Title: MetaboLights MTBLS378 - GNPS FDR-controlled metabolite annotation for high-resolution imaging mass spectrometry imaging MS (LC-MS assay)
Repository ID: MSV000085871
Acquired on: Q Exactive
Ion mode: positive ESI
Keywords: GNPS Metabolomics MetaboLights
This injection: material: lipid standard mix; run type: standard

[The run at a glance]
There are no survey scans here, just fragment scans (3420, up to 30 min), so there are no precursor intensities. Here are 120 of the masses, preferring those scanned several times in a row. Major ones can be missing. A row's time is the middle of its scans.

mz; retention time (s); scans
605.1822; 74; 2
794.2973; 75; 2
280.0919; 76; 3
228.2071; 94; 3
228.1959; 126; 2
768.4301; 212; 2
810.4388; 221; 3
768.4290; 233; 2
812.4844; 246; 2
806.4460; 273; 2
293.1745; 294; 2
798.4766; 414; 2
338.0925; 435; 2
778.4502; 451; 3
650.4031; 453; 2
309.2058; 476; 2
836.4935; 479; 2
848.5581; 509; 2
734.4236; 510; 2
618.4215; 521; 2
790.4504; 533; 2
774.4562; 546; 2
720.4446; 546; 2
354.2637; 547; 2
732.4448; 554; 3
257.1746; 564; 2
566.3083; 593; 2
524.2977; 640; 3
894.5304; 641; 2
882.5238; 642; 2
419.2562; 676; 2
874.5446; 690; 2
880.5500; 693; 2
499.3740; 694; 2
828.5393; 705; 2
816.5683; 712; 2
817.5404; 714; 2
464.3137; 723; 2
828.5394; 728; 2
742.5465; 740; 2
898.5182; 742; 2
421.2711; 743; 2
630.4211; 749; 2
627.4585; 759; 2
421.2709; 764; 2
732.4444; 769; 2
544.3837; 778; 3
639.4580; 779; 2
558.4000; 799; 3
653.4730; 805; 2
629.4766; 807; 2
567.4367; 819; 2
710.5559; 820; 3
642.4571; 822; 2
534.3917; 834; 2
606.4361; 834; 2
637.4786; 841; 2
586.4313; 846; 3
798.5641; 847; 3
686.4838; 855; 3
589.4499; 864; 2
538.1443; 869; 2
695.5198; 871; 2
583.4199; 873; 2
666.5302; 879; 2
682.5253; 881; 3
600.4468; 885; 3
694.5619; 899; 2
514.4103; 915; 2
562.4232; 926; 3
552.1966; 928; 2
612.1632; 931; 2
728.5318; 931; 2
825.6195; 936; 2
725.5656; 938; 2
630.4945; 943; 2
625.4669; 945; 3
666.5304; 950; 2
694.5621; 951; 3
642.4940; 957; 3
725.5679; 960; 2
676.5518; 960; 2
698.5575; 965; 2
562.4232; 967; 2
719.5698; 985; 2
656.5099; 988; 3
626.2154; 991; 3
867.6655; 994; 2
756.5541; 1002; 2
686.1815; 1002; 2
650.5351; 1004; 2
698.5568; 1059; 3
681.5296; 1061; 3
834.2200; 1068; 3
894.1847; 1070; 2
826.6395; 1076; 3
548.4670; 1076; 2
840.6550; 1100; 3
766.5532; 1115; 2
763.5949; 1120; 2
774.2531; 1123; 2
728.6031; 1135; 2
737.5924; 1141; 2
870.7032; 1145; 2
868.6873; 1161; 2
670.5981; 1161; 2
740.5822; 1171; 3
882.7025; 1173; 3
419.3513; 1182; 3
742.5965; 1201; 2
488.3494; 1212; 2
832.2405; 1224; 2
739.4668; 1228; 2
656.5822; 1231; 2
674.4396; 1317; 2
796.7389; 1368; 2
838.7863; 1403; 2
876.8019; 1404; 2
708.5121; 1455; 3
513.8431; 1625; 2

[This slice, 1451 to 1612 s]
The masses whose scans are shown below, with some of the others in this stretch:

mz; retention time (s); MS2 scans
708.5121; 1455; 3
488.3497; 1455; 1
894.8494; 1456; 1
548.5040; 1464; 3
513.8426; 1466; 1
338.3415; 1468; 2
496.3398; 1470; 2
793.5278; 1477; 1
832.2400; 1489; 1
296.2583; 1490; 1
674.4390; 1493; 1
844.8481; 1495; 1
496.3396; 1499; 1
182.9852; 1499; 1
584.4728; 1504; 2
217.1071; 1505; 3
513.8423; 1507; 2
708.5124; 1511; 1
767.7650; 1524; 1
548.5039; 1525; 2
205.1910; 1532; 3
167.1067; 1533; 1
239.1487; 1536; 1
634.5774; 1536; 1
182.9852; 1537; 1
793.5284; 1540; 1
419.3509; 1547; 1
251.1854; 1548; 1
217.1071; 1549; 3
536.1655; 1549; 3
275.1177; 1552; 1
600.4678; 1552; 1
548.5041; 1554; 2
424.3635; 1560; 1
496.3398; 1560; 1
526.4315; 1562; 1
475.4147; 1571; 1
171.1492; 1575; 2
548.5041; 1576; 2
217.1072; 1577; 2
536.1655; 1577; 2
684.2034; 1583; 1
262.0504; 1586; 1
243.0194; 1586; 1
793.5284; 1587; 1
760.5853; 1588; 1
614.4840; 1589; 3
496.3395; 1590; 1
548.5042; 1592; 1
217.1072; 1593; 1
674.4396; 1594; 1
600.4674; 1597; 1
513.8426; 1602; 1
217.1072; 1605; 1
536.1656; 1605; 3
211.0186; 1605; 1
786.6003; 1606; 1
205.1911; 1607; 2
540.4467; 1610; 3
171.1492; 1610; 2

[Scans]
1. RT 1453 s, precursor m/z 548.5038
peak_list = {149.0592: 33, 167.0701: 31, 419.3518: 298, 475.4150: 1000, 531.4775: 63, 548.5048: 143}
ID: [M+NH4]+ of C35H62O3; probably Irganox 1076, CCCCCCCCCCCCCCCCCCOC(=O)CCc1cc(C(C)(C)C)c(O)c(C(C)(C)C)c1 or a near isomer. Class: Fatty Acyls.
Annotated peaks:
  419.3518 C27H47O3+
  475.4150 C31H55O3+ (C4H11N lost)
  531.4775 C35H63O3+ (NH3 lost)
  548.5048 C35H66NO3+ precursor

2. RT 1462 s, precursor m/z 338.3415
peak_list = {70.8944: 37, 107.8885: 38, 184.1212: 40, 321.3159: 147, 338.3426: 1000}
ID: Ion formula probably C22H44NO+. A better scan would help confirm this.
Annotated peaks:
  321.3159 C22H41O+ (NH3 lost)
  338.3426 C22H44NO+ precursor

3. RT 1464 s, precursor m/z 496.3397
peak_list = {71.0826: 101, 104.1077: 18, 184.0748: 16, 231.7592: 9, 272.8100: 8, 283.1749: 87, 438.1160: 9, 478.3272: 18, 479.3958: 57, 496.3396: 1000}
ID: Ion formula probably C24H51NO7P+. A better scan would help confirm this.

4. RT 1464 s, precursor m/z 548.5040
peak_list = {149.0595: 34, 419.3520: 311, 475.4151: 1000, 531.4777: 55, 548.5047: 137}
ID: [M+NH4]+ of C35H62O3; probably Irganox 1076, CCCCCCCCCCCCCCCCCCOC(=O)CCc1cc(C(C)(C)C)c(O)c(C(C)(C)C)c1 or a near isomer. Class: Fatty Acyls.
Annotated peaks:
  419.3520 C27H47O3+
  475.4151 C31H55O3+ (C4H11N lost)
  531.4777 C35H63O3+ (NH3 lost)
  548.5047 C35H66NO3+ precursor

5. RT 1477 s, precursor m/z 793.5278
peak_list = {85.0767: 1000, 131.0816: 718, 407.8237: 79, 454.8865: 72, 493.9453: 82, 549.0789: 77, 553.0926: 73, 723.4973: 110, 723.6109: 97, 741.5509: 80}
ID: Low-mass fragments fit 131.0816 C5H11N2O2+, 85.0767 C4H9N2+.

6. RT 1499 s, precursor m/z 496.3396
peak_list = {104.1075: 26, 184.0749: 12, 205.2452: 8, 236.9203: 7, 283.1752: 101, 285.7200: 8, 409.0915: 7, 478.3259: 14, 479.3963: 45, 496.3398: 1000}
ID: Ion formula probably C24H51NO7P+. A better scan would help confirm this.

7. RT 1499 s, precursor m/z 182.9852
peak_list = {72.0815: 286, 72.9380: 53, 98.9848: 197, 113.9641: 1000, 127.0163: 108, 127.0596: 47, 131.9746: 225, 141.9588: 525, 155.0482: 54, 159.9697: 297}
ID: Reads as iron adduct ion (FeC5H7N2O2+).

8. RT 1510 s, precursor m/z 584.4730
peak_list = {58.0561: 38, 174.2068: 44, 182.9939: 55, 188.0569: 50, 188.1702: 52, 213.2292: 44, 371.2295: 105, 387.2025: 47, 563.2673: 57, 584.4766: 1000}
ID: Ion formula probably C30H66NO9+. A better scan would help confirm this.

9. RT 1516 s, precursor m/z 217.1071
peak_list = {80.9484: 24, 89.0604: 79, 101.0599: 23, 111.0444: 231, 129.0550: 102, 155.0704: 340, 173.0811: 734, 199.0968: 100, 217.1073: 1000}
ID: Ion formula probably C10H17O5+. A better scan would help confirm this.
Annotated peaks:
  89.0604 C4H9O2+
  111.0444 C6H7O2+
  129.0550 C6H9O3+ (C4H8O2 lost)
  155.0704 C8H11O3+ (C2H6O2 lost)
  173.0811 C8H13O4+ (C2H4O lost)
  199.0968 C10H15O4+ (H2O lost)
  217.1073 C10H17O5+ precursor
Ranked candidates for C10H16O5 [M+H]+:
  Lactone G (AA-DEG), O=C1CCCCC(=O)OCCOCCO1, p=28%
  none of these, p=72%

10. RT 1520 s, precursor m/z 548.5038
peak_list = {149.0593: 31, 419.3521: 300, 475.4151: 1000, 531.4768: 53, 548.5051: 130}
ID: [M+NH4]+ of C35H62O3; probably Irganox 1076, CCCCCCCCCCCCCCCCCCOC(=O)CCc1cc(C(C)(C)C)c(O)c(C(C)(C)C)c1 or a near isomer. Class: Fatty Acyls.
Annotated peaks:
  419.3521 C27H47O3+
  475.4151 C31H55O3+ (C4H11N lost)
  531.4768 C35H63O3+ (NH3 lost)
  548.5051 C35H66NO3+ precursor

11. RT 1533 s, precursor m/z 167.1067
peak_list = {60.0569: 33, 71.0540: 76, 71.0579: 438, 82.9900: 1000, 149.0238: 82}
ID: Ion formula probably C10H15O2+. A better scan would help confirm this. Much of the strong signal is not assigned to this ion.

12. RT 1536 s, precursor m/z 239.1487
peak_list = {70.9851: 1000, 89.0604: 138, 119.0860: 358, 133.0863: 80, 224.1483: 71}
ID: Ion formula probably C10H23O6+. A better scan would help confirm this. Much of the strong signal is not assigned to this ion.

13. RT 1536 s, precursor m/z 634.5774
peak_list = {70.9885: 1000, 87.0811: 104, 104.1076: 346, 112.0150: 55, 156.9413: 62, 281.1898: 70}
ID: Low-mass fragments fit 104.1076 C5H14NO+, 87.0811 C5H11O+. Possible markers: 104.1076 (choline).

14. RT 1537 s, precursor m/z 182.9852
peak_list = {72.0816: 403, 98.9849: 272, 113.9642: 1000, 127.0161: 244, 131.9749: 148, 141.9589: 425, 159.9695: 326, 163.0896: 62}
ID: Reads as iron adduct ion (FeC5H7N2O2+).

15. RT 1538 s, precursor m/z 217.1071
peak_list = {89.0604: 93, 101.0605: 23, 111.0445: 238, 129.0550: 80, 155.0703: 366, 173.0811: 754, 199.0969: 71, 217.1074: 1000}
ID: Ion formula probably C10H17O5+. A better scan would help confirm this.
Annotated peaks:
  89.0604 C4H9O2+
  111.0445 C6H7O2+
  129.0550 C6H9O3+ (C4H8O2 lost)
  155.0703 C8H11O3+ (C2H6O2 lost)
  173.0811 C8H13O4+ (C2H4O lost)
  199.0969 C10H15O4+ (H2O lost)
  217.1074 C10H17O5+ precursor
Ranked candidates for C10H16O5 [M+H]+:
  Lactone G (AA-DEG), O=C1CCCCC(=O)OCCOCCO1, p=34%
  none of these, p=66%

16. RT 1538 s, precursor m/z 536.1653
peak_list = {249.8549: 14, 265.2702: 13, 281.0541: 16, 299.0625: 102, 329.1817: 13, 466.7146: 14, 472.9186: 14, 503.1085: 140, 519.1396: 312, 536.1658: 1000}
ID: Reads as siloxane background ion. A better scan would help confirm this.

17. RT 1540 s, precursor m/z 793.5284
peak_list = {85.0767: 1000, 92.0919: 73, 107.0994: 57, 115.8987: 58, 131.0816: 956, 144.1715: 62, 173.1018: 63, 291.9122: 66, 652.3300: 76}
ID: Low-mass fragments fit 131.0816 C5H11N2O2+, 85.0767 C4H9N2+.

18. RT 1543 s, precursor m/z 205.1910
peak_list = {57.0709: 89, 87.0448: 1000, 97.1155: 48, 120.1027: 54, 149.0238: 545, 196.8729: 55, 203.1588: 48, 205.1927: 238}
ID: Low-mass fragments fit 120.1027 C5H14NO2+.

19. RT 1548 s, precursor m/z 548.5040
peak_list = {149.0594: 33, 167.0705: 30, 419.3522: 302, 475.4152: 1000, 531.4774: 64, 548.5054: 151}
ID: [M+NH4]+ of C35H62O3; probably Irganox 1076, CCCCCCCCCCCCCCCCCCOC(=O)CCc1cc(C(C)(C)C)c(O)c(C(C)(C)C)c1 or a near isomer. Class: Fatty Acyls.
Annotated peaks:
  419.3522 C27H47O3+
  475.4152 C31H55O3+ (C4H11N lost)
  531.4774 C35H63O3+ (NH3 lost)
  548.5054 C35H66NO3+ precursor

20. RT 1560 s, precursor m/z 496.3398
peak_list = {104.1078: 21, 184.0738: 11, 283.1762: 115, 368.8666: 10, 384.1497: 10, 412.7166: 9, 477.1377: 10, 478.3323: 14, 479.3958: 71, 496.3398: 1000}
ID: Ion formula probably C24H51NO7P+. A better scan would help confirm this.

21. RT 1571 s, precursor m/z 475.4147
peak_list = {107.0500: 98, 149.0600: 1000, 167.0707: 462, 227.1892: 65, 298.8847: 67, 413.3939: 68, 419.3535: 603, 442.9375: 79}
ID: [M+H]+ of C31H54O3; a weak lead is octadecyl 3-(3-tert-butyl-4-hydroxyphenyl)propanoate, CCCCCCCCCCCCCCCCCCOC(=O)CCc1ccc(O)c(C(C)(C)C)c1 or something close to it. Class: Fatty Acyls.
Annotated peaks:
  107.0500 C7H7O+
  149.0600 C9H9O2+
  167.0707 C9H11O3+
  419.3535 C27H47O3+ (C4H8 lost)
Ranked candidates for C31H54O3 [M+H]+:
  octadecyl 3-(3-tert-butyl-4-hydroxyphenyl)propanoate, CCCCCCCCCCCCCCCCCCOC(=O)CCc1ccc(O)c(C(C)(C)C)c1, p=34%
  tetradecyl 3-(3,5-ditert-butyl-4-hydroxyphenyl)propanoate, CCCCCCCCCCCCCCOC(=O)CCc1cc(C(C)(C)C)c(O)c(C(C)(C)C)c1, p=6%
  octadecan-2-yl 3-(3-tert-butyl-4-hydroxyphenyl)propanoate, CCCCCCCCCCCCCCCCC(C)OC(=O)CCc1ccc(O)c(C(C)(C)C)c1, p=4%
  octadecyl 3-(2-tert-butyl-4-hydroxyphenyl)propanoate, CCCCCCCCCCCCCCCCCCOC(=O)CCc1ccc(O)cc1C(C)(C)C, p=4%
  none of these, p=52%

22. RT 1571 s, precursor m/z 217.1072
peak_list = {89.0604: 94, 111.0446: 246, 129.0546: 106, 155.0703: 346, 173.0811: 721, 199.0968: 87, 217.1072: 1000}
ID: Ion formula probably C10H17O5+. A better scan would help confirm this.
Annotated peaks:
  89.0604 C4H9O2+
  111.0446 C6H7O2+
  129.0546 C6H9O3+ (C4H8O2 lost)
  155.0703 C8H11O3+ (C2H6O2 lost)
  173.0811 C8H13O4+ (C2H4O lost)
  199.0968 C10H15O4+ (H2O lost)
  217.1072 C10H17O5+ precursor
Ranked candidates for C10H16O5 [M+H]+:
  Lactone G (AA-DEG), O=C1CCCCC(=O)OCCOCCO1, p=45%
  none of these, p=55%

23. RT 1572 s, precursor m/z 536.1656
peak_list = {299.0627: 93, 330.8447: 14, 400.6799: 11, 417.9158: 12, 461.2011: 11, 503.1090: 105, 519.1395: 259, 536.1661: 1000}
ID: Reads as siloxane background ion. A better scan would help confirm this.

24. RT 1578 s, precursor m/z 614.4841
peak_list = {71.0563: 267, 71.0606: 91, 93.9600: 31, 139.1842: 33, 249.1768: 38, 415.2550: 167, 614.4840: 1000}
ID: Ion formula probably C31H68NO10+. A better scan would help confirm this.

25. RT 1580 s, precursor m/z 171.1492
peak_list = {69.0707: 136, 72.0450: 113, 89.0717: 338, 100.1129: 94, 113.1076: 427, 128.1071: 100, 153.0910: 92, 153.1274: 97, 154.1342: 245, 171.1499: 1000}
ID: Ion C9H19N2O+, likely [M+H]+ of C9H18N2O; structure open.
Annotated peaks:
  69.0707 C5H9+
  72.0450 C3H6NO+ (C6H13N lost)
  89.0717 C3H9N2O+ (C6H10 lost)
  100.1129 C6H14N+ (C3H5NO lost)
  113.1076 C6H13N2+ (C3H6O lost)
  128.1071 C7H14NO+ (C2H5N lost)
  171.1499 C9H19N2O+ precursor

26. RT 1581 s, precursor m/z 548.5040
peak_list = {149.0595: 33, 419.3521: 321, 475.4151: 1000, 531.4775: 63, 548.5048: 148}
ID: [M+NH4]+ of C35H62O3; probably Irganox 1076, CCCCCCCCCCCCCCCCCCOC(=O)CCc1cc(C(C)(C)C)c(O)c(C(C)(C)C)c1 or a near isomer.
Annotated peaks:
  419.3521 C27H47O3+
  475.4151 C31H55O3+ (C4H11N lost)
  531.4775 C35H63O3+ (NH3 lost)
  548.5048 C35H66NO3+ precursor

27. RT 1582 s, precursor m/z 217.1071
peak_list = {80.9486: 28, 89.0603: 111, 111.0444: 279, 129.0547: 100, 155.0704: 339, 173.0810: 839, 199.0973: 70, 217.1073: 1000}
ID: Ion formula probably C10H17O5+. A better scan would help confirm this.
Annotated peaks:
  89.0603 C4H9O2+
  111.0444 C6H7O2+
  129.0547 C6H9O3+ (C4H8O2 lost)
  155.0704 C8H11O3+ (C2H6O2 lost)
  173.0810 C8H13O4+ (C2H4O lost)
  199.0973 C10H15O4+ (H2O lost)
  217.1073 C10H17O5+ precursor
Ranked candidates for C10H16O5 [M+H]+:
  Lactone G (AA-DEG), O=C1CCCCC(=O)OCCOCCO1, p=39%
  none of these, p=61%

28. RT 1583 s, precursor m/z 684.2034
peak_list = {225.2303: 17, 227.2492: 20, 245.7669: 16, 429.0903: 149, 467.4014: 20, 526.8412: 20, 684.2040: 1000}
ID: Reads as siloxane background ion. A better scan would help confirm this.

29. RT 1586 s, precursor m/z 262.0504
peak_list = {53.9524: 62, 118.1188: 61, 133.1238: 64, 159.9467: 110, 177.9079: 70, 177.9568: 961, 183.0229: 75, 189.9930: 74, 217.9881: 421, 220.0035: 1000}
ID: Reads as inorganic or metal-containing ion.

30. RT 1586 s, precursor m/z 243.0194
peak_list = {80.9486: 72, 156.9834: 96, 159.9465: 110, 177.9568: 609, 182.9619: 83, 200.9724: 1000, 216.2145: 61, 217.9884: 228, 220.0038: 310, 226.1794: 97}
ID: Reads as inorganic or metal-containing ion.

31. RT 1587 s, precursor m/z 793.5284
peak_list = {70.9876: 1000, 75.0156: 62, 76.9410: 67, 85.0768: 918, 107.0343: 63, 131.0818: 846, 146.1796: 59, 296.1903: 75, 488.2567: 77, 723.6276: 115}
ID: Low-mass fragments fit 131.0818 C5H11N2O2+, 85.0768 C4H9N2+.

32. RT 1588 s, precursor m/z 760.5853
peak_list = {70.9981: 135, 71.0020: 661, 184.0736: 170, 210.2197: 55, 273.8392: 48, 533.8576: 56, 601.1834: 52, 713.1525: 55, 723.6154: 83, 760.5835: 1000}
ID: Ion formula probably C42H83NO8P+. A better scan would help confirm this.

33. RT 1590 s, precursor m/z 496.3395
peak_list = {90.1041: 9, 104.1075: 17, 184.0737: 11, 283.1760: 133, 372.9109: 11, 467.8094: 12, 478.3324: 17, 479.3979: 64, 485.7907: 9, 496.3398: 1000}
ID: Ion formula probably C24H51NO7P+. A better scan would help confirm this.

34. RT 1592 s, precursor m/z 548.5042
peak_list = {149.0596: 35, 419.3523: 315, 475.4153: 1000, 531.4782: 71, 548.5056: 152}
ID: [M+NH4]+ of C35H62O3; probably Irganox 1076, CCCCCCCCCCCCCCCCCCOC(=O)CCc1cc(C(C)(C)C)c(O)c(C(C)(C)C)c1 or a near isomer.
Annotated peaks:
  419.3523 C27H47O3+
  475.4153 C31H55O3+ (C4H11N lost)
  531.4782 C35H63O3+ (NH3 lost)
  548.5056 C35H66NO3+ precursor

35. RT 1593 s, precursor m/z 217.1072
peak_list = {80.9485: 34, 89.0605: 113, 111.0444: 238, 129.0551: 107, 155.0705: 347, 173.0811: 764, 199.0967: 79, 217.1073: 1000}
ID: Ion formula probably C10H17O5+. A better scan would help confirm this.
Annotated peaks:
  89.0605 C4H9O2+
  111.0444 C6H7O2+
  129.0551 C6H9O3+ (C4H8O2 lost)
  155.0705 C8H11O3+ (C2H6O2 lost)
  173.0811 C8H13O4+ (C2H4O lost)
  199.0967 C10H15O4+ (H2O lost)
  217.1073 C10H17O5+ precursor
Ranked candidates for C10H16O5 [M+H]+:
  Lactone G (AA-DEG), O=C1CCCCC(=O)OCCOCCO1, p=39%
  none of these, p=61%

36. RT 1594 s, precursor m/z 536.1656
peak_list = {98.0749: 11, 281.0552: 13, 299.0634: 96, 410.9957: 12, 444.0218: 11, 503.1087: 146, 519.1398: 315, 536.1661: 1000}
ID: Reads as siloxane background ion. A better scan would help confirm this.

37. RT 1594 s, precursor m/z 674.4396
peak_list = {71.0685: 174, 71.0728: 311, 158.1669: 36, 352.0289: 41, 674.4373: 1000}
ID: Ion formula probably C35H65NO9P+. Class: Glycerophospholipids. A better scan would help confirm this.

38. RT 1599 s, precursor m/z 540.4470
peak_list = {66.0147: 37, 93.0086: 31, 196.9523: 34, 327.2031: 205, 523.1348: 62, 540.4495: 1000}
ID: Ion formula probably C28H62NO8+. A better scan would help confirm this.
Annotated peaks:
  327.2031 C14H31O8+
  540.4495 C28H62NO8+ precursor
Ranked candidates for C28H58O8 [M+NH4]+:
  CCCCCCCCCCCCCCOCCOCCOCCOCCOCCOCCOCCO, p=32%
  none of these, p=68%

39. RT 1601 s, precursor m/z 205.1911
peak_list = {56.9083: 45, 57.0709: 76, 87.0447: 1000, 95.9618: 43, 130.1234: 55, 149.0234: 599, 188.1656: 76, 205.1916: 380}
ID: Low-mass fragments fit 130.1234 C7H16NO+.

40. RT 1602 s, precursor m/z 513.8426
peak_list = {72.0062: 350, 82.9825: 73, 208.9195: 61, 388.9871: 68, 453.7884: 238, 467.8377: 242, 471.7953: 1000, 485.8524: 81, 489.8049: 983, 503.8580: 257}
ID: Reads as inorganic or metal-containing ion.

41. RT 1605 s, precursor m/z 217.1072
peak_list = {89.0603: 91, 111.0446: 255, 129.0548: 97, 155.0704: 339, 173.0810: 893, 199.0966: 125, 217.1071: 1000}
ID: Ion formula probably C10H17O5+. A better scan would help confirm this.
Annotated peaks:
  89.0603 C4H9O2+
  111.0446 C6H7O2+
  129.0548 C6H9O3+ (C4H8O2 lost)
  155.0704 C8H11O3+ (C2H6O2 lost)
  173.0810 C8H13O4+ (C2H4O lost)
  199.0966 C10H15O4+ (H2O lost)
  217.1071 C10H17O5+ precursor
Ranked candidates for C10H16O5 [M+H]+:
  Lactone G (AA-DEG), O=C1CCCCC(=O)OCCOCCO1, p=45%
  none of these, p=55%

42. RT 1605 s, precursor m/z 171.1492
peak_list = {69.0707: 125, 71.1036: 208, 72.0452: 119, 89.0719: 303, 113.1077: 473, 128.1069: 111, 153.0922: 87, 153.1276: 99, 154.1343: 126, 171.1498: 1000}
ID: Ion C9H19N2O+, likely [M+H]+ of C9H18N2O; structure open.
Annotated peaks:
  69.0707 C5H9+
  72.0452 C3H6NO+ (C6H13N lost)
  89.0719 C3H9N2O+ (C6H10 lost)
  113.1077 C6H13N2+ (C3H6O lost)
  128.1069 C7H14NO+ (C2H5N lost)
  171.1498 C9H19N2O+ precursor

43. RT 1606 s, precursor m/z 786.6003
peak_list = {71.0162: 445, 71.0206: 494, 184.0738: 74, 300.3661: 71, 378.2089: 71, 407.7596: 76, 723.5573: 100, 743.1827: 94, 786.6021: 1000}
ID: Ion formula probably C44H85NO8P+. A better scan would help confirm this.

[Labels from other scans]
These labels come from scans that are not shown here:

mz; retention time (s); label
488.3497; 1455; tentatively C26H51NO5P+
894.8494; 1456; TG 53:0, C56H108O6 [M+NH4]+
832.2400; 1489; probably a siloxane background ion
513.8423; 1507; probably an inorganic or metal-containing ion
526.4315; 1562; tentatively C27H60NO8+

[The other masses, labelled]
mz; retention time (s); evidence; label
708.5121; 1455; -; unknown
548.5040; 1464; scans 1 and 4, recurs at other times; likely Irganox 1076 or an isomer, C35H62O3 [M+NH4]+, usually a lab contaminant (perhaps background, or a peak's tail)
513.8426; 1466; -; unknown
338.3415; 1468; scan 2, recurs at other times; tentatively C22H44NO+ (perhaps background, or a peak's tail)
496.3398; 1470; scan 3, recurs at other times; tentatively C24H51NO7P+ (perhaps background, or a peak's tail)
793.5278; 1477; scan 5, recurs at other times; unknown (perhaps background, or a peak's tail)
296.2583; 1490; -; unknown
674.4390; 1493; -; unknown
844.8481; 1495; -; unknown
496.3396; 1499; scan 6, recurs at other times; tentatively C24H51NO7P+ (perhaps background, or a peak's tail)
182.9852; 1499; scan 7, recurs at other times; probably an iron adduct ion (perhaps background, or a peak's tail)
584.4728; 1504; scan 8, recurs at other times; tentatively C30H66NO9+ (perhaps background, or a peak's tail)
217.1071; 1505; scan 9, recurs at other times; tentatively C10H17O5+ (perhaps background, or a peak's tail)
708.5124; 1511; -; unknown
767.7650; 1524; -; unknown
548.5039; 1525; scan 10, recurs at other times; likely Irganox 1076 or an isomer, C35H62O3 [M+NH4]+, usually a lab contaminant (perhaps background, or a peak's tail)
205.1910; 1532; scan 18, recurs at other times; unknown (perhaps background, or a peak's tail)
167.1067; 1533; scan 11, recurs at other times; tentatively C10H15O2+ (the spectrum may be mixed) (perhaps background, or a peak's tail)
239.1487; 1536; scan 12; tentatively C10H23O6+ (the spectrum may be mixed)
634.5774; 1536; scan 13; unknown
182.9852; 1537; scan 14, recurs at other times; probably an iron adduct ion (perhaps background, or a peak's tail)
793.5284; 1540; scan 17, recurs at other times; unknown (perhaps background, or a peak's tail)
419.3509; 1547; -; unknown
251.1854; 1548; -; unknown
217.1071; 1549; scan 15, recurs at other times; tentatively C10H17O5+ (perhaps background, or a peak's tail)
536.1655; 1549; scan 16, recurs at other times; probably a siloxane background ion (perhaps background, or a peak's tail)
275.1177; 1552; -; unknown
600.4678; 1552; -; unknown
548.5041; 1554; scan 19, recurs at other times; likely Irganox 1076 or an isomer, C35H62O3 [M+NH4]+, usually a lab contaminant (perhaps background, or a peak's tail)
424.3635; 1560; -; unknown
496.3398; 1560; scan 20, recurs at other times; tentatively C24H51NO7P+ (perhaps background, or a peak's tail)
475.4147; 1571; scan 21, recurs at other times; tentatively octadecyl 3-(3-tert-butyl-4-hydroxyphenyl)propanoate or an isomer, C31H54O3 [M+H]+, usually a lab contaminant (perhaps background, or a peak's tail)
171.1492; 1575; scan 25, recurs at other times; probably C9H18N2O [M+H]+ (perhaps background, or a peak's tail)
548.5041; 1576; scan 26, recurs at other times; likely Irganox 1076 or an isomer, C35H62O3 [M+NH4]+, usually a lab contaminant (perhaps background, or a peak's tail)
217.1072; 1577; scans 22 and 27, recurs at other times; tentatively C10H17O5+ (perhaps background, or a peak's tail)
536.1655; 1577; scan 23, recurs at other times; probably a siloxane background ion (perhaps background, or a peak's tail)
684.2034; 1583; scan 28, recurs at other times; probably a siloxane background ion (perhaps background, or a peak's tail)
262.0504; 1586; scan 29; probably an inorganic or metal-containing ion
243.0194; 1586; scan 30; probably an inorganic or metal-containing ion
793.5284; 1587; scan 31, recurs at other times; unknown (perhaps background, or a peak's tail)
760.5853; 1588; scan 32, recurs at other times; tentatively C42H83NO8P+ (perhaps background, or a peak's tail)
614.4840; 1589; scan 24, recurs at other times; tentatively C31H68NO10+ (perhaps background, or a peak's tail)
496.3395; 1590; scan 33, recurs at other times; tentatively C24H51NO7P+ (perhaps background, or a peak's tail)
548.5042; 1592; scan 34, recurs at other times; likely Irganox 1076 or an isomer, C35H62O3 [M+NH4]+, usually a lab contaminant (perhaps background, or a peak's tail)
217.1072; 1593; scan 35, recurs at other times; tentatively C10H17O5+ (perhaps background, or a peak's tail)
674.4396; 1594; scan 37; tentatively C35H65NO9P+
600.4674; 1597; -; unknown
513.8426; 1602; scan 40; probably an inorganic or metal-containing ion
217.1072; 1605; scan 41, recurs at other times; tentatively C10H17O5+ (perhaps background, or a peak's tail)
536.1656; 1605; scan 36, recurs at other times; probably a siloxane background ion (perhaps background, or a peak's tail)
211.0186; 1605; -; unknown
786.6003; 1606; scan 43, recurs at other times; tentatively C44H85NO8P+ (perhaps background, or a peak's tail)
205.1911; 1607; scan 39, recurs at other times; unknown (perhaps background, or a peak's tail)
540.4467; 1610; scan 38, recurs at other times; tentatively C28H62NO8+ (perhaps background, or a peak's tail)
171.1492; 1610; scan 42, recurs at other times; probably C9H18N2O [M+H]+ (perhaps background, or a peak's tail)